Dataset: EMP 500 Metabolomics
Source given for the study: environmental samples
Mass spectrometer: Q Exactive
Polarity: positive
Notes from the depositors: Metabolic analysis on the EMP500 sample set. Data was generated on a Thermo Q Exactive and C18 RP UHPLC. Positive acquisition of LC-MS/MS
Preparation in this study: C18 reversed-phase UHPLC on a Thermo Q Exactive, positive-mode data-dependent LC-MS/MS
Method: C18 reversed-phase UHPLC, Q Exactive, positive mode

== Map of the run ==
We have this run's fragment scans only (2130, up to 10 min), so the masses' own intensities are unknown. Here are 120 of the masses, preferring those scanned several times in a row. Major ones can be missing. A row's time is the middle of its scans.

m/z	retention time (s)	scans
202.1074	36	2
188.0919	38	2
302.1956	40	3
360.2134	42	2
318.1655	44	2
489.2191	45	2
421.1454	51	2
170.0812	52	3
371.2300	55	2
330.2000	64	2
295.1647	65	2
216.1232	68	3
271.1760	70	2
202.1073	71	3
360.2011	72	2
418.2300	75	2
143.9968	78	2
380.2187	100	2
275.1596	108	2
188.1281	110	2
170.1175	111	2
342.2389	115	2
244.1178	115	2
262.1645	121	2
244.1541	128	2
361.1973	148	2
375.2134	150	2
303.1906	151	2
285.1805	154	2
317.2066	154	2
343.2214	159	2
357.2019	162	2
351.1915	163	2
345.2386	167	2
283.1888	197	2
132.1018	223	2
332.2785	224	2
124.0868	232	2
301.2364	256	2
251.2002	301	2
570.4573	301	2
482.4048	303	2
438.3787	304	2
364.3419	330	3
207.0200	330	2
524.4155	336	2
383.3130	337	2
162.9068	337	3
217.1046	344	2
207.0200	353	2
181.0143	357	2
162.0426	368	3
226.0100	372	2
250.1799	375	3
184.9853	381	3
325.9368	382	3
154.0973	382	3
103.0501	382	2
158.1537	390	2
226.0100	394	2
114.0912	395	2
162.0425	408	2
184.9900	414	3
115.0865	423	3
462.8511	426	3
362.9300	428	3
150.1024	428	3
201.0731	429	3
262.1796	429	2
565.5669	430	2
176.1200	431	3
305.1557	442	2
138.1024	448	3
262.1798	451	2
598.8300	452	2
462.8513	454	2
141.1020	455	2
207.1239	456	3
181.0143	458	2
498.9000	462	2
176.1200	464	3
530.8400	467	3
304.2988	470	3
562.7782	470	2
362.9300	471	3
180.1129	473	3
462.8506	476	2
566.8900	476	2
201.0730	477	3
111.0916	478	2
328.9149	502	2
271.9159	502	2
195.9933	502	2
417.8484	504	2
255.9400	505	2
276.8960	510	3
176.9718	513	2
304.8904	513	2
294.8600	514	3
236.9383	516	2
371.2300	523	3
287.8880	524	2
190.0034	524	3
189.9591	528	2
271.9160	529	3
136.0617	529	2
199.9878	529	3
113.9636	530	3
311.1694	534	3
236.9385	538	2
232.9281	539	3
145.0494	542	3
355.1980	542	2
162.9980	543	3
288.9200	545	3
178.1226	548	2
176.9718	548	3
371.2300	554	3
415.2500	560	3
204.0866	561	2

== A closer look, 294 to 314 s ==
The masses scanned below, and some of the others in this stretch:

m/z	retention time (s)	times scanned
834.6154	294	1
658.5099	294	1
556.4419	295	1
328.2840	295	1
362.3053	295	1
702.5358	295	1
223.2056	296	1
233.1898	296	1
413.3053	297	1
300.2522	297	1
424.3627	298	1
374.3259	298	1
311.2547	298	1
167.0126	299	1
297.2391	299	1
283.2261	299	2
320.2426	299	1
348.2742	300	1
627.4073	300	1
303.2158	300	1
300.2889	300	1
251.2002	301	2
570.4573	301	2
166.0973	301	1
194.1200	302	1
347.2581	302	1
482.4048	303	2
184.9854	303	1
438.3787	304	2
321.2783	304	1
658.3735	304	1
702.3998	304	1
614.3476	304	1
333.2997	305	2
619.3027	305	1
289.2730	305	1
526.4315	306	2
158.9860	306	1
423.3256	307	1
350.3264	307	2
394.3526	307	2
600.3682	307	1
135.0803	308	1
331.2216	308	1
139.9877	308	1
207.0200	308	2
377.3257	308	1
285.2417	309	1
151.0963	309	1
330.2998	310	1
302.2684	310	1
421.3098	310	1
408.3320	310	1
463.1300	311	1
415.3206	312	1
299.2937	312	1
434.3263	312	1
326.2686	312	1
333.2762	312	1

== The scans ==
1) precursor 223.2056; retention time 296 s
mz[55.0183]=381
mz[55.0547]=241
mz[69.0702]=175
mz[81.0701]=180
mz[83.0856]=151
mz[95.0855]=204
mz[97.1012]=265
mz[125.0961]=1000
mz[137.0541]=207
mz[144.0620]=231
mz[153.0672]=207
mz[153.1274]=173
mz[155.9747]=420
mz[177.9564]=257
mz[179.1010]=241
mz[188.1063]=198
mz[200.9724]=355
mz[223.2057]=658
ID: C15H27O+; most likely C15H26O as [M+H]+. No structure assigned.
Annotated peaks: 55.0183 C3H3O+; 55.0547 C4H7+; 69.0702 C5H9+; 81.0701 C6H9+; 83.0856 C6H11+; 95.0855 C7H11+; 97.1012 C7H13+; 125.0961 C8H13O+ loss of C7H14; 153.1274 C10H17O+ loss of C5H10; 223.2057 C15H27O+ precursor

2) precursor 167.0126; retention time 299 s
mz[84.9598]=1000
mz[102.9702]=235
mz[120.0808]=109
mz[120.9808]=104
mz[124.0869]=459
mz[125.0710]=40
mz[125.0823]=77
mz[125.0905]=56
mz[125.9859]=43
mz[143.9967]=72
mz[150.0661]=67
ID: Reads as inorganic or metal-containing ion.

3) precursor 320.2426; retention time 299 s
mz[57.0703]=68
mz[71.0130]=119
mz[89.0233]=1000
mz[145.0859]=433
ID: The ion is C16H34NO5+.
Annotated peaks: 57.0703 C4H9+; 71.0130 C3H3O2+; 89.0233 C3H5O3+; 145.0859 C7H13O3+

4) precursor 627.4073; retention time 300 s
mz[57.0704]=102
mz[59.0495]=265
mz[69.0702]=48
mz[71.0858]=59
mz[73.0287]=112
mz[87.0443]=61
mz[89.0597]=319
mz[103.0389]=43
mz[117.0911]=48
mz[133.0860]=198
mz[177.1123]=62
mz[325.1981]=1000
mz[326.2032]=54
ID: Best ion formula, uncertain: C32H60NaO10+.
Annotated peaks: 57.0704 C4H9+; 59.0495 C3H7O+; 69.0702 C5H9+; 71.0858 C5H11+; 73.0287 C3H5O2+; 87.0443 C4H7O2+; 89.0597 C4H9O2+; 103.0389 C4H7O3+; 117.0911 C6H13O2+; 133.0860 C6H13O3+; 177.1123 C8H17O4+; 325.1981 C16H30NaO5+

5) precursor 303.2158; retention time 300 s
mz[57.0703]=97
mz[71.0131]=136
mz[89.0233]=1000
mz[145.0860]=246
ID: [M+H]+ of C16H30O5; best candidate, uncertain: dibutyl 2-butoxybutanedioate, CCCCOC(=O)CC(OCCCC)C(=O)OCCCC.
Annotated peaks: 57.0703 C4H9+; 71.0131 C3H3O2+; 89.0233 C3H5O3+; 145.0860 C7H13O3+
Structure candidates for C16H30O5 [M+H]+, most likely first: dibutyl 2-butoxybutanedioate, CCCCOC(=O)CC(OCCCC)C(=O)OCCCC, p=60%; bis(2-methylpropyl) 2-(2-methylpropoxy)butanedioate, CC(C)COC(=O)CC(OCC(C)C)C(=O)OCC(C)C, p=9%; not listed, p=31%

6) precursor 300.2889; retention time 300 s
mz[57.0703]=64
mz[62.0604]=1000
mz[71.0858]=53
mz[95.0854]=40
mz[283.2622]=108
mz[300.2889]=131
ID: Palmitoylethanolamide, C18H37NO2, [M+H]+, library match (level 2). SMILES C(CCC)CCCCCCCCCCCC(=O)NCCO The spectrum does not place double bonds or branches.
Annotated peaks: 57.0703 C4H9+; 62.0604 C2H8NO+; 71.0858 C5H11+; 95.0854 C7H11+; 283.2622 C18H35O2+ loss of NH3; 300.2889 C18H38NO2+ precursor

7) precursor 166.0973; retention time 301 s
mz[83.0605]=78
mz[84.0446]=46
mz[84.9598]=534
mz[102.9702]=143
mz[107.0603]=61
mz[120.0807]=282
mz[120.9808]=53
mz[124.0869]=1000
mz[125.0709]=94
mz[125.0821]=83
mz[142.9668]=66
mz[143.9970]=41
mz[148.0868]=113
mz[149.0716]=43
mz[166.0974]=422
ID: C8H12N3O+; most likely C8H11N3O as [M+H]+. No structure assigned.
Annotated peaks: 83.0605 C4H7N2+ loss of C4H5NO; 84.0446 C4H6NO+ loss of C4H6N2; 107.0603 C6H7N2+ loss of C2H5NO; 124.0869 C6H10N3+ loss of C2H2O; 125.0709 C6H9N2O+ loss of C2H3N; 148.0868 C8H10N3+ loss of H2O; 149.0716 C8H9N2O+ loss of NH3; 166.0974 C8H12N3O+ precursor

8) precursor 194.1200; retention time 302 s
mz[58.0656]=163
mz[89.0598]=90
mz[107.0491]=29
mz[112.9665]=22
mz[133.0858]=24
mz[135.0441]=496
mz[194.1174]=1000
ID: C11H16NO2+; most likely C11H15NO2 as [M+H]+. No structure assigned.
Annotated peaks: 58.0656 C3H8N+; 107.0491 C7H7O+ loss of C4H9NO; 135.0441 C8H7O2+ loss of C3H9N; 194.1174 C11H16NO2+ precursor
Structure candidates for C11H15NO2 [M+H]+, most likely first: Butyl 4-aminobenzoate, CCCCOC(=O)c1ccc(N)cc1, p=20%; pentyl pyridine-4-carboxylate, CCCCCOC(=O)c1ccncc1, p=4%; not listed, p=76%

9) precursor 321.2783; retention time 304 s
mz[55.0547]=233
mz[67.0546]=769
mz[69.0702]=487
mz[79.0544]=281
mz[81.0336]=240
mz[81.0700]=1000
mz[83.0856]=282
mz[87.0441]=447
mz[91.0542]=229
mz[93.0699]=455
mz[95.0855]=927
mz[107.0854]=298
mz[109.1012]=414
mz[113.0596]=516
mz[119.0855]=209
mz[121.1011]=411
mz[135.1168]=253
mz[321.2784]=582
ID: The ion is C21H37O2+.
Annotated peaks: 55.0547 C4H7+; 67.0546 C5H7+; 69.0702 C5H9+; 79.0544 C6H7+; 81.0336 C5H5O+; 81.0700 C6H9+; 83.0856 C6H11+; 87.0441 C4H7O2+; 91.0542 C7H7+; 93.0699 C7H9+; 95.0855 C7H11+; 107.0854 C8H11+; 109.1012 C8H13+; 113.0596 C6H9O2+; 119.0855 C9H11+; 121.1011 C9H13+; 135.1168 C10H15+; 321.2784 C21H37O2+ precursor

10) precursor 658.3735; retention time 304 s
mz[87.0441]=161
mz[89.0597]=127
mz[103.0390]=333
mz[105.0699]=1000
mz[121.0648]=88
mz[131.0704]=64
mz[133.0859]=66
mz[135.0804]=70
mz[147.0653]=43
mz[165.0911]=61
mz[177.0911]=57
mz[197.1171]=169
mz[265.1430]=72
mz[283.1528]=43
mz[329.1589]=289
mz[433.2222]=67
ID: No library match. Tentative formulas, best first: C40H52NO7+, score 0.37. By mass alone: 131.0704 C6H11O3+, 105.0699 C8H9+, 103.0390 C4H7O3+, 89.0597 C4H9O2+, 87.0441 C4H7O2+.

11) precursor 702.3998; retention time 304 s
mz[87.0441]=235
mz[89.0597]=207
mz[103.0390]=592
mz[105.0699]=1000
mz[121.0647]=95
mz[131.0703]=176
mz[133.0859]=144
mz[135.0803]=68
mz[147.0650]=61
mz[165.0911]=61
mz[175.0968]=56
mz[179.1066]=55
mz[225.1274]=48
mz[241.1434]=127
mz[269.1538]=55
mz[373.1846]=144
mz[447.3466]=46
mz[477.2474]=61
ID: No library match. Formula: undetermined. By mass alone: 105.0699 C8H9+, 103.0390 C4H7O3+, 89.0597 C4H9O2+, 87.0441 C4H7O2+. Often a marker: 89.0597 (polyethylene glycol unit); isomers are possible.

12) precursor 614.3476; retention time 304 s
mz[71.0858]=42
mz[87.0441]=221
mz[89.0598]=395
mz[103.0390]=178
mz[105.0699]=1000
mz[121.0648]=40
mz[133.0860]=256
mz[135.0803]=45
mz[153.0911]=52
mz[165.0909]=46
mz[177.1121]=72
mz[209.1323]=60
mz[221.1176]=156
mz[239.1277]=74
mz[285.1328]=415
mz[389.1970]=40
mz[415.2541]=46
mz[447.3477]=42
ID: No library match. Formula: undetermined. By mass alone: 105.0699 C8H9+, 103.0390 C4H7O3+, 89.0598 C4H9O2+, 87.0441 C4H7O2+. Often a marker: 89.0598 (polyethylene glycol unit); isomers are possible.

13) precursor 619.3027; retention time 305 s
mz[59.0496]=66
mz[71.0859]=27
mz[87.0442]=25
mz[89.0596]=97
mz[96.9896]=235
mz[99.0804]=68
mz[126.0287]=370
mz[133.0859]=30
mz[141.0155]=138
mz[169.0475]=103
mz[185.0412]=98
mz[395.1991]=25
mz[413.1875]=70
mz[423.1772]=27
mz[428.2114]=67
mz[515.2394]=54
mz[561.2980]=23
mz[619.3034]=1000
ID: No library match. Formula: undetermined. By mass alone: 89.0596 C4H9O2+, 87.0442 C4H7O2+, 71.0859 C5H11+, 59.0496 C3H7O+. Often a marker: 89.0596 (polyethylene glycol unit); isomers are possible.

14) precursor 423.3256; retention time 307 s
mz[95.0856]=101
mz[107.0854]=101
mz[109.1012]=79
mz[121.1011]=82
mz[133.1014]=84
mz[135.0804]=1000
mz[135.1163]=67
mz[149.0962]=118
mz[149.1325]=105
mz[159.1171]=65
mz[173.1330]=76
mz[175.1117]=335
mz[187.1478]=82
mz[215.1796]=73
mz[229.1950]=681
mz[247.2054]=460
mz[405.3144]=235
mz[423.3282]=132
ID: The ion is C29H43O2+.
Annotated peaks: 95.0856 C7H11+; 107.0854 C8H11+; 109.1012 C8H13+; 121.1011 C9H13+; 133.1014 C10H13+; 135.0804 C9H11O+; 135.1163 C10H15+; 149.0962 C10H13O+; 149.1325 C11H17+; 159.1171 C12H15+; 173.1330 C13H17+; 175.1117 C12H15O+; 187.1478 C14H19+; 215.1796 C16H23+; 229.1950 C17H25+; 247.2054 C17H27O+; 405.3144 C29H41O+ loss of H2O; 423.3282 C29H43O2+ precursor

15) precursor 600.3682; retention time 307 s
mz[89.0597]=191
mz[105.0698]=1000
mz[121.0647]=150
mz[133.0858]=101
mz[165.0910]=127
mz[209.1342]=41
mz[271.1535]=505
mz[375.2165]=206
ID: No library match. Formula: undetermined. By mass alone: 105.0698 C8H9+, 89.0597 C4H9O2+. Often a marker: 89.0597 (polyethylene glycol unit); isomers are possible.

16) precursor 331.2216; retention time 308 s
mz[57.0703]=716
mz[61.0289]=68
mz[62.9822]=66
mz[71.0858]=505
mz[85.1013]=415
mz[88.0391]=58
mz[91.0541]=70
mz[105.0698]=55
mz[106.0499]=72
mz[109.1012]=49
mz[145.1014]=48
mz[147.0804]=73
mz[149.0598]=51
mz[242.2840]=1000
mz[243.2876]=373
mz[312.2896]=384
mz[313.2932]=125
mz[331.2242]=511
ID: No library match. Formula: undetermined. By mass alone: 106.0499 C3H8NO3+, 105.0698 C8H9+, 91.0541 C7H7+, 88.0391 C3H6NO2+, 85.1013 C6H13+, 71.0858 C5H11+, 61.0289 C2H5O2+, 57.0703 C4H9+.

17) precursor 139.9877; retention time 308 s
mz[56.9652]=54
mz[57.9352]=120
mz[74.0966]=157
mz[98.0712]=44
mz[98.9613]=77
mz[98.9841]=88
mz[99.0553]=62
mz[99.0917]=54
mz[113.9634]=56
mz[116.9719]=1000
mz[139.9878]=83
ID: Likely nickel adduct ion: NiC4H6N2+.

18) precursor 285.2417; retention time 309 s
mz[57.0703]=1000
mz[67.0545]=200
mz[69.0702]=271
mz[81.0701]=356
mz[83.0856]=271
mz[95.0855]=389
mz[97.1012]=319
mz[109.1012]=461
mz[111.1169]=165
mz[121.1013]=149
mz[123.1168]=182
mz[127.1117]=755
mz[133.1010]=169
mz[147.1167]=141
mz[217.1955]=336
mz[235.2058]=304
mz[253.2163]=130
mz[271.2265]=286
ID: Level 3: related to the [M+H]+ ion of Methyl 12-hydroxyoctadecanoate, CCCCCCC(O)CCCCCCCCCCC(=O)OC, with -C2H6 (-30.0470 Da). Likely C17H32O3, observed as [M+H]+. The formula is firmer than the structure.
Annotated peaks: 57.0703 C4H9+; 67.0545 C5H7+; 69.0702 C5H9+; 81.0701 C6H9+; 83.0856 C6H11+; 95.0855 C7H11+; 97.1012 C7H13+; 109.1012 C8H13+; 111.1169 C8H15+; 121.1013 C9H13+; 123.1168 C9H15+; 133.1010 C10H13+; 147.1167 C11H15+; 217.1955 C16H25+; 235.2058 C16H27O+

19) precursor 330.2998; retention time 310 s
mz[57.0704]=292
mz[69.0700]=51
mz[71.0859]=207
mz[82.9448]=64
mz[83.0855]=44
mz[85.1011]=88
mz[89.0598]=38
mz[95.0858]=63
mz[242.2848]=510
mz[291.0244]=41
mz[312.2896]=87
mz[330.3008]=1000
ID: [M+H]+ of C19H39NO3; a weak lead is N-hexadecyl-2,3-dihydroxypropanamide, CCCCCCCCCCCCCCCCNC(=O)C(O)CO or something close to it.
Annotated peaks: 57.0704 C4H9+; 69.0700 C5H9+; 71.0859 C5H11+; 83.0855 C6H11+; 85.1011 C6H13+; 95.0858 C7H11+; 242.2848 C16H36N+ loss of C3H4O3; 312.2896 C19H38NO2+ loss of H2O; 330.3008 C19H40NO3+ precursor

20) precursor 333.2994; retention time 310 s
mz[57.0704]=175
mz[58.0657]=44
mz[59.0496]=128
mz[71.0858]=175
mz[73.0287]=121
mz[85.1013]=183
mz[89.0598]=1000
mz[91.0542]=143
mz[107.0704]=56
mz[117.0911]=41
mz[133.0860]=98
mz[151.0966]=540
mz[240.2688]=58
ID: [M+H]+ of C19H40O4; a weak lead is 2-[2-(2-tridecoxyethoxy)ethoxy]ethanol, CCCCCCCCCCCCCOCCOCCOCCO or something close to it. Likely class: Organooxygen compounds.
Annotated peaks: 57.0704 C4H9+; 59.0496 C3H7O+; 71.0858 C5H11+; 73.0287 C3H5O2+; 85.1013 C6H13+; 91.0542 C7H7+; 107.0704 C4H11O3+; 117.0911 C6H13O2+; 151.0966 C6H15O4+

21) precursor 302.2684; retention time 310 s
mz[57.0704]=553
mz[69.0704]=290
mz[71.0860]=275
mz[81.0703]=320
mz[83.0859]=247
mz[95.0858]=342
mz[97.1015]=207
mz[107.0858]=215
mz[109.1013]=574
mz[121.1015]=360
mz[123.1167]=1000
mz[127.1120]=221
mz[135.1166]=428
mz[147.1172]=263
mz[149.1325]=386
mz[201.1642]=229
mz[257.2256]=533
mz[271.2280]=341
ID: Appears at about the same time as scan 18, and the two masses fit one molecule, C17H32O3, as [M+H]+ there and [M+NH4]+ here. The ion is then C17H36NO3+.
Annotated peaks: 57.0704 C4H9+; 69.0704 C5H9+; 71.0860 C5H11+; 81.0703 C6H9+; 83.0859 C6H11+; 95.0858 C7H11+; 97.1015 C7H13+; 107.0858 C8H11+; 109.1013 C8H13+; 121.1015 C9H13+; 123.1167 C9H15+; 127.1120 C8H15O+; 135.1166 C10H15+; 147.1172 C11H15+; 149.1325 C11H17+; 271.2280 C16H31O3+ loss of CH5N

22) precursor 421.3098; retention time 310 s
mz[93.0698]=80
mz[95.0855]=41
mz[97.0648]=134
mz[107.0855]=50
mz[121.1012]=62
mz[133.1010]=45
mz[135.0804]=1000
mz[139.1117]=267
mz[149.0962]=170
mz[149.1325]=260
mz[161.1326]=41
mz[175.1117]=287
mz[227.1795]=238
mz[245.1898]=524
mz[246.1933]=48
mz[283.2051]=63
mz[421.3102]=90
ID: Best ion formula, uncertain: C29H41O2+.
Annotated peaks: 93.0698 C7H9+; 95.0855 C7H11+; 97.0648 C6H9O+; 107.0855 C8H11+; 121.1012 C9H13+; 133.1010 C10H13+; 135.0804 C9H11O+; 139.1117 C9H15O+; 149.0962 C10H13O+; 149.1325 C11H17+; 161.1326 C12H17+; 175.1117 C12H15O+; 227.1795 C17H23+; 245.1898 C17H25O+; 283.2051 C20H27O+; 421.3102 C29H41O2+ precursor

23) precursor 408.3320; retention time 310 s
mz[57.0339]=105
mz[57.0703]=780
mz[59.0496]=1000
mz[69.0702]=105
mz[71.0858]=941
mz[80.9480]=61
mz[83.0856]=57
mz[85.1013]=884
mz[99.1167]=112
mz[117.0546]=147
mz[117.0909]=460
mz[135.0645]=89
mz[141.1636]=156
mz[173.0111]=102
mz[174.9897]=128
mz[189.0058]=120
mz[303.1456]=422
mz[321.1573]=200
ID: C21H46NO6+; most likely C21H42O6 as [M+NH4]+. No structure assigned.
Annotated peaks: 57.0339 C3H5O+; 57.0703 C4H9+; 59.0496 C3H7O+; 69.0702 C5H9+; 71.0858 C5H11+; 83.0856 C6H11+; 85.1013 C6H13+; 99.1167 C7H15+; 117.0546 C5H9O3+; 117.0909 C6H13O2+; 135.0645 C5H11O4+; 141.1636 C10H21+

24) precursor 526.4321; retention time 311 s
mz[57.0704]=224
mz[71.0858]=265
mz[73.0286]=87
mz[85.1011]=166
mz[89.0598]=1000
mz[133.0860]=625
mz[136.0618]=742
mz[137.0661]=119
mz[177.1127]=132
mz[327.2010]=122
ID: [M+NH4]+ of C27H56O8; a weak lead is CCCCCCCCCCCCCOCCOCCOCCOCCOCCOCCOCCO or something close to it. Likely class: Organooxygen compounds.
Annotated peaks: 57.0704 C4H9+; 71.0858 C5H11+; 73.0286 C3H5O2+; 85.1011 C6H13+; 327.2010 C14H31O8+

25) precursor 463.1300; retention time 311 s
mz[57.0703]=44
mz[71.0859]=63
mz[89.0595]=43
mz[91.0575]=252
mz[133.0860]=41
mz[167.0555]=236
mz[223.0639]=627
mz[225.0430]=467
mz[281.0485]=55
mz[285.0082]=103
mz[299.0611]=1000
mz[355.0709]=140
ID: Reads as siloxane background ion.

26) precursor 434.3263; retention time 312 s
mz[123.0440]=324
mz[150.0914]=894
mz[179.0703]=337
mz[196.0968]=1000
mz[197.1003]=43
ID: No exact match. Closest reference: Tyr-C16:0, CCCCCCCCCCCCCCCC(=O)NC(Cc1ccc(O)cc1)C(=O)O ([M+H]+ 420.3108), shifted by +14.0157 (+CH2). That gives C26H43NO4 ([M+H]+). Probably one more CH2 (methylated form or homolog); the site is not known. The scaffold is a hypothesis.
Annotated peaks: 123.0440 C7H7O2+; 150.0914 C9H12NO+; 179.0703 C10H11O3+; 196.0968 C10H14NO3+

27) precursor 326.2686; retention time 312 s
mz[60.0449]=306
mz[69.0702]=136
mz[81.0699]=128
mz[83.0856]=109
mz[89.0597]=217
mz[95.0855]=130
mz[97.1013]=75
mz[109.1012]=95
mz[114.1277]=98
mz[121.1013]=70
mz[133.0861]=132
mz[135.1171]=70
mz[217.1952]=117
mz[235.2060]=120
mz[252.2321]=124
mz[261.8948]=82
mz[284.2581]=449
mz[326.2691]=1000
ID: The ion is C19H36NO3+.
Annotated peaks: 60.0449 C2H6NO+; 69.0702 C5H9+; 81.0699 C6H9+; 83.0856 C6H11+; 95.0855 C7H11+; 97.1013 C7H13+; 109.1012 C8H13+; 114.1277 C7H16N+; 121.1013 C9H13+; 135.1171 C10H15+; 217.1952 C16H25+; 235.2060 C16H27O+ loss of C3H9NO2; 252.2321 C16H30NO+ loss of C3H6O2; 284.2581 C17H34NO2+ loss of C2H2O; 326.2691 C19H36NO3+ precursor

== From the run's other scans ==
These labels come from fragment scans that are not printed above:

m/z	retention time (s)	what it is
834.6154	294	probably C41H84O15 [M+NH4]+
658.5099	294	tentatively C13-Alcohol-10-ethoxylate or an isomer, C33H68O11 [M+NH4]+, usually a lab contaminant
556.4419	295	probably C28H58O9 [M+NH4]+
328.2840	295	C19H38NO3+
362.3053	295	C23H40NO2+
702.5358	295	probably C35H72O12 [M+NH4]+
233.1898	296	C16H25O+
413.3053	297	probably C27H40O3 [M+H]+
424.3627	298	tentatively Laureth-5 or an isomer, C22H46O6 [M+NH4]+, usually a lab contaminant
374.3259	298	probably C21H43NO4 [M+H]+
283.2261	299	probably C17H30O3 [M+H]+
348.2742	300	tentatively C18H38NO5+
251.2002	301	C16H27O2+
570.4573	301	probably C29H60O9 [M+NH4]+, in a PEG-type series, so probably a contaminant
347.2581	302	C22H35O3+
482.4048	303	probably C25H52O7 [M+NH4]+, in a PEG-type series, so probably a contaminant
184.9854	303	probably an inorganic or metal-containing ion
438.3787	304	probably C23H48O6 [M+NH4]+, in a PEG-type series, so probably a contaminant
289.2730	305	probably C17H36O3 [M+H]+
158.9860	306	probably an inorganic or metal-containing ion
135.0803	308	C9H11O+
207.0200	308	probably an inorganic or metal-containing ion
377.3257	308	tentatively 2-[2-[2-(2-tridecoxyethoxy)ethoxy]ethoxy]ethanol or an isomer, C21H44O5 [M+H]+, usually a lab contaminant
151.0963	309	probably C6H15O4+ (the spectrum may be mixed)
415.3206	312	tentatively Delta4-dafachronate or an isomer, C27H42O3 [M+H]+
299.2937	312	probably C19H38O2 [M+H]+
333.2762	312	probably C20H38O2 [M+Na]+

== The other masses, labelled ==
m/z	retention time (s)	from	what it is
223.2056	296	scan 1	probably C15H26O [M+H]+
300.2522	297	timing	probably [M+NH4]+ of the molecule that gives 283.2261 (C17H30O3)
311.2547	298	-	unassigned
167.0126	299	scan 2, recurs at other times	probably an inorganic or metal-containing ion (perhaps background, or a peak's tail)
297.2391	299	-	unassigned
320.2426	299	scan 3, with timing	probably [M+NH4]+ of the molecule that gives 303.2158 (tentatively dibutyl 2-butoxybutanedioate), usually a lab contaminant
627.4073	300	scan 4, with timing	probably [2M+Na]+ of the molecule that gives 303.2158 (tentatively dibutyl 2-butoxybutanedioate), usually a lab contaminant
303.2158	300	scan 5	tentatively dibutyl 2-butoxybutanedioate, C16H30O5 [M+H]+, usually a lab contaminant
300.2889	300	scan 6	putatively Palmitoylethanolamide or an isomer, C18H37NO2 [M+H]+
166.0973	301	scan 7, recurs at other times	probably C8H11N3O [M+H]+ (perhaps background, or a peak's tail)
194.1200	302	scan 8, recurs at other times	probably C11H15NO2 [M+H]+ (perhaps background, or a peak's tail)
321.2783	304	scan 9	C21H37O2+
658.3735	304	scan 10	unassigned
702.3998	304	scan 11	unassigned
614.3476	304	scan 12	unassigned
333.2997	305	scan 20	tentatively 2-[2-(2-tridecoxyethoxy)ethoxy]ethanol or an isomer, C19H40O4 [M+H]+, usually a lab contaminant
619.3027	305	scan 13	unassigned
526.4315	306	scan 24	tentatively CCCCCCCCCCCCCOCCOCCOCCOCCOCCOCCOCCO or an isomer, C27H56O8 [M+NH4]+, usually a lab contaminant
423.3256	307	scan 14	C29H43O2+
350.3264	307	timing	probably [M+NH4]+ of the molecule that gives 333.2997 (tentatively 2-[2-(2-tridecoxyethoxy)ethoxy]ethanol or an isomer), usually a lab contaminant
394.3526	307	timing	probably [M+NH4]+ of the molecule that gives 377.3257 (C21H44O5), usually a lab contaminant
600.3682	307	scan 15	unassigned
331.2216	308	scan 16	unassigned
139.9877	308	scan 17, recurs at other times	probably a nickel adduct ion (perhaps background, or a peak's tail)
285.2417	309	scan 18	probably C17H32O3 [M+H]+
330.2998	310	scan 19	tentatively N-hexadecyl-2,3-dihydroxypropanamide or an isomer, C19H39NO3 [M+H]+
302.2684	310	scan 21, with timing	probably [M+NH4]+ of the molecule that gives 285.2417 (C17H32O3)
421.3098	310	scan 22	tentatively C29H41O2+
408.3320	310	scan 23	probably C21H42O6 [M+NH4]+
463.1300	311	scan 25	probably a siloxane background ion
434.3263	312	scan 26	probably C26H43NO4 [M+H]+
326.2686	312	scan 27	C19H36NO3+

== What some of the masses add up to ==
- At 299 s, 2 masses probably come from one molecule, C17H30O3: 283.2261 [M+H]+ and 300.2522 [M+NH4]+.
- At 300 s, 3 masses probably come from one molecule, tentatively dibutyl 2-butoxybutanedioate (C16H30O5), usually a lab contaminant: 303.2158 [M+H]+, 320.2426 [M+NH4]+ and 627.4073 [2M+Na]+.
- At 305 s, 2 masses probably come from one molecule, tentatively 2-[2-(2-tridecoxyethoxy)ethoxy]ethanol or an isomer (C19H40O4), usually a lab contaminant: 333.2997 [M+H]+ and 350.3264 [M+NH4]+.
- At 308 s, 2 masses probably come from one molecule, tentatively 2-[2-[2-(2-tridecoxyethoxy)ethoxy]ethoxy]ethanol or an isomer (C21H44O5), usually a lab contaminant: 377.3257 [M+H]+ and 394.3526 [M+NH4]+.
- At 309 s, 2 masses probably come from one molecule, C17H32O3: 285.2417 [M+H]+ and 302.2684 [M+NH4]+.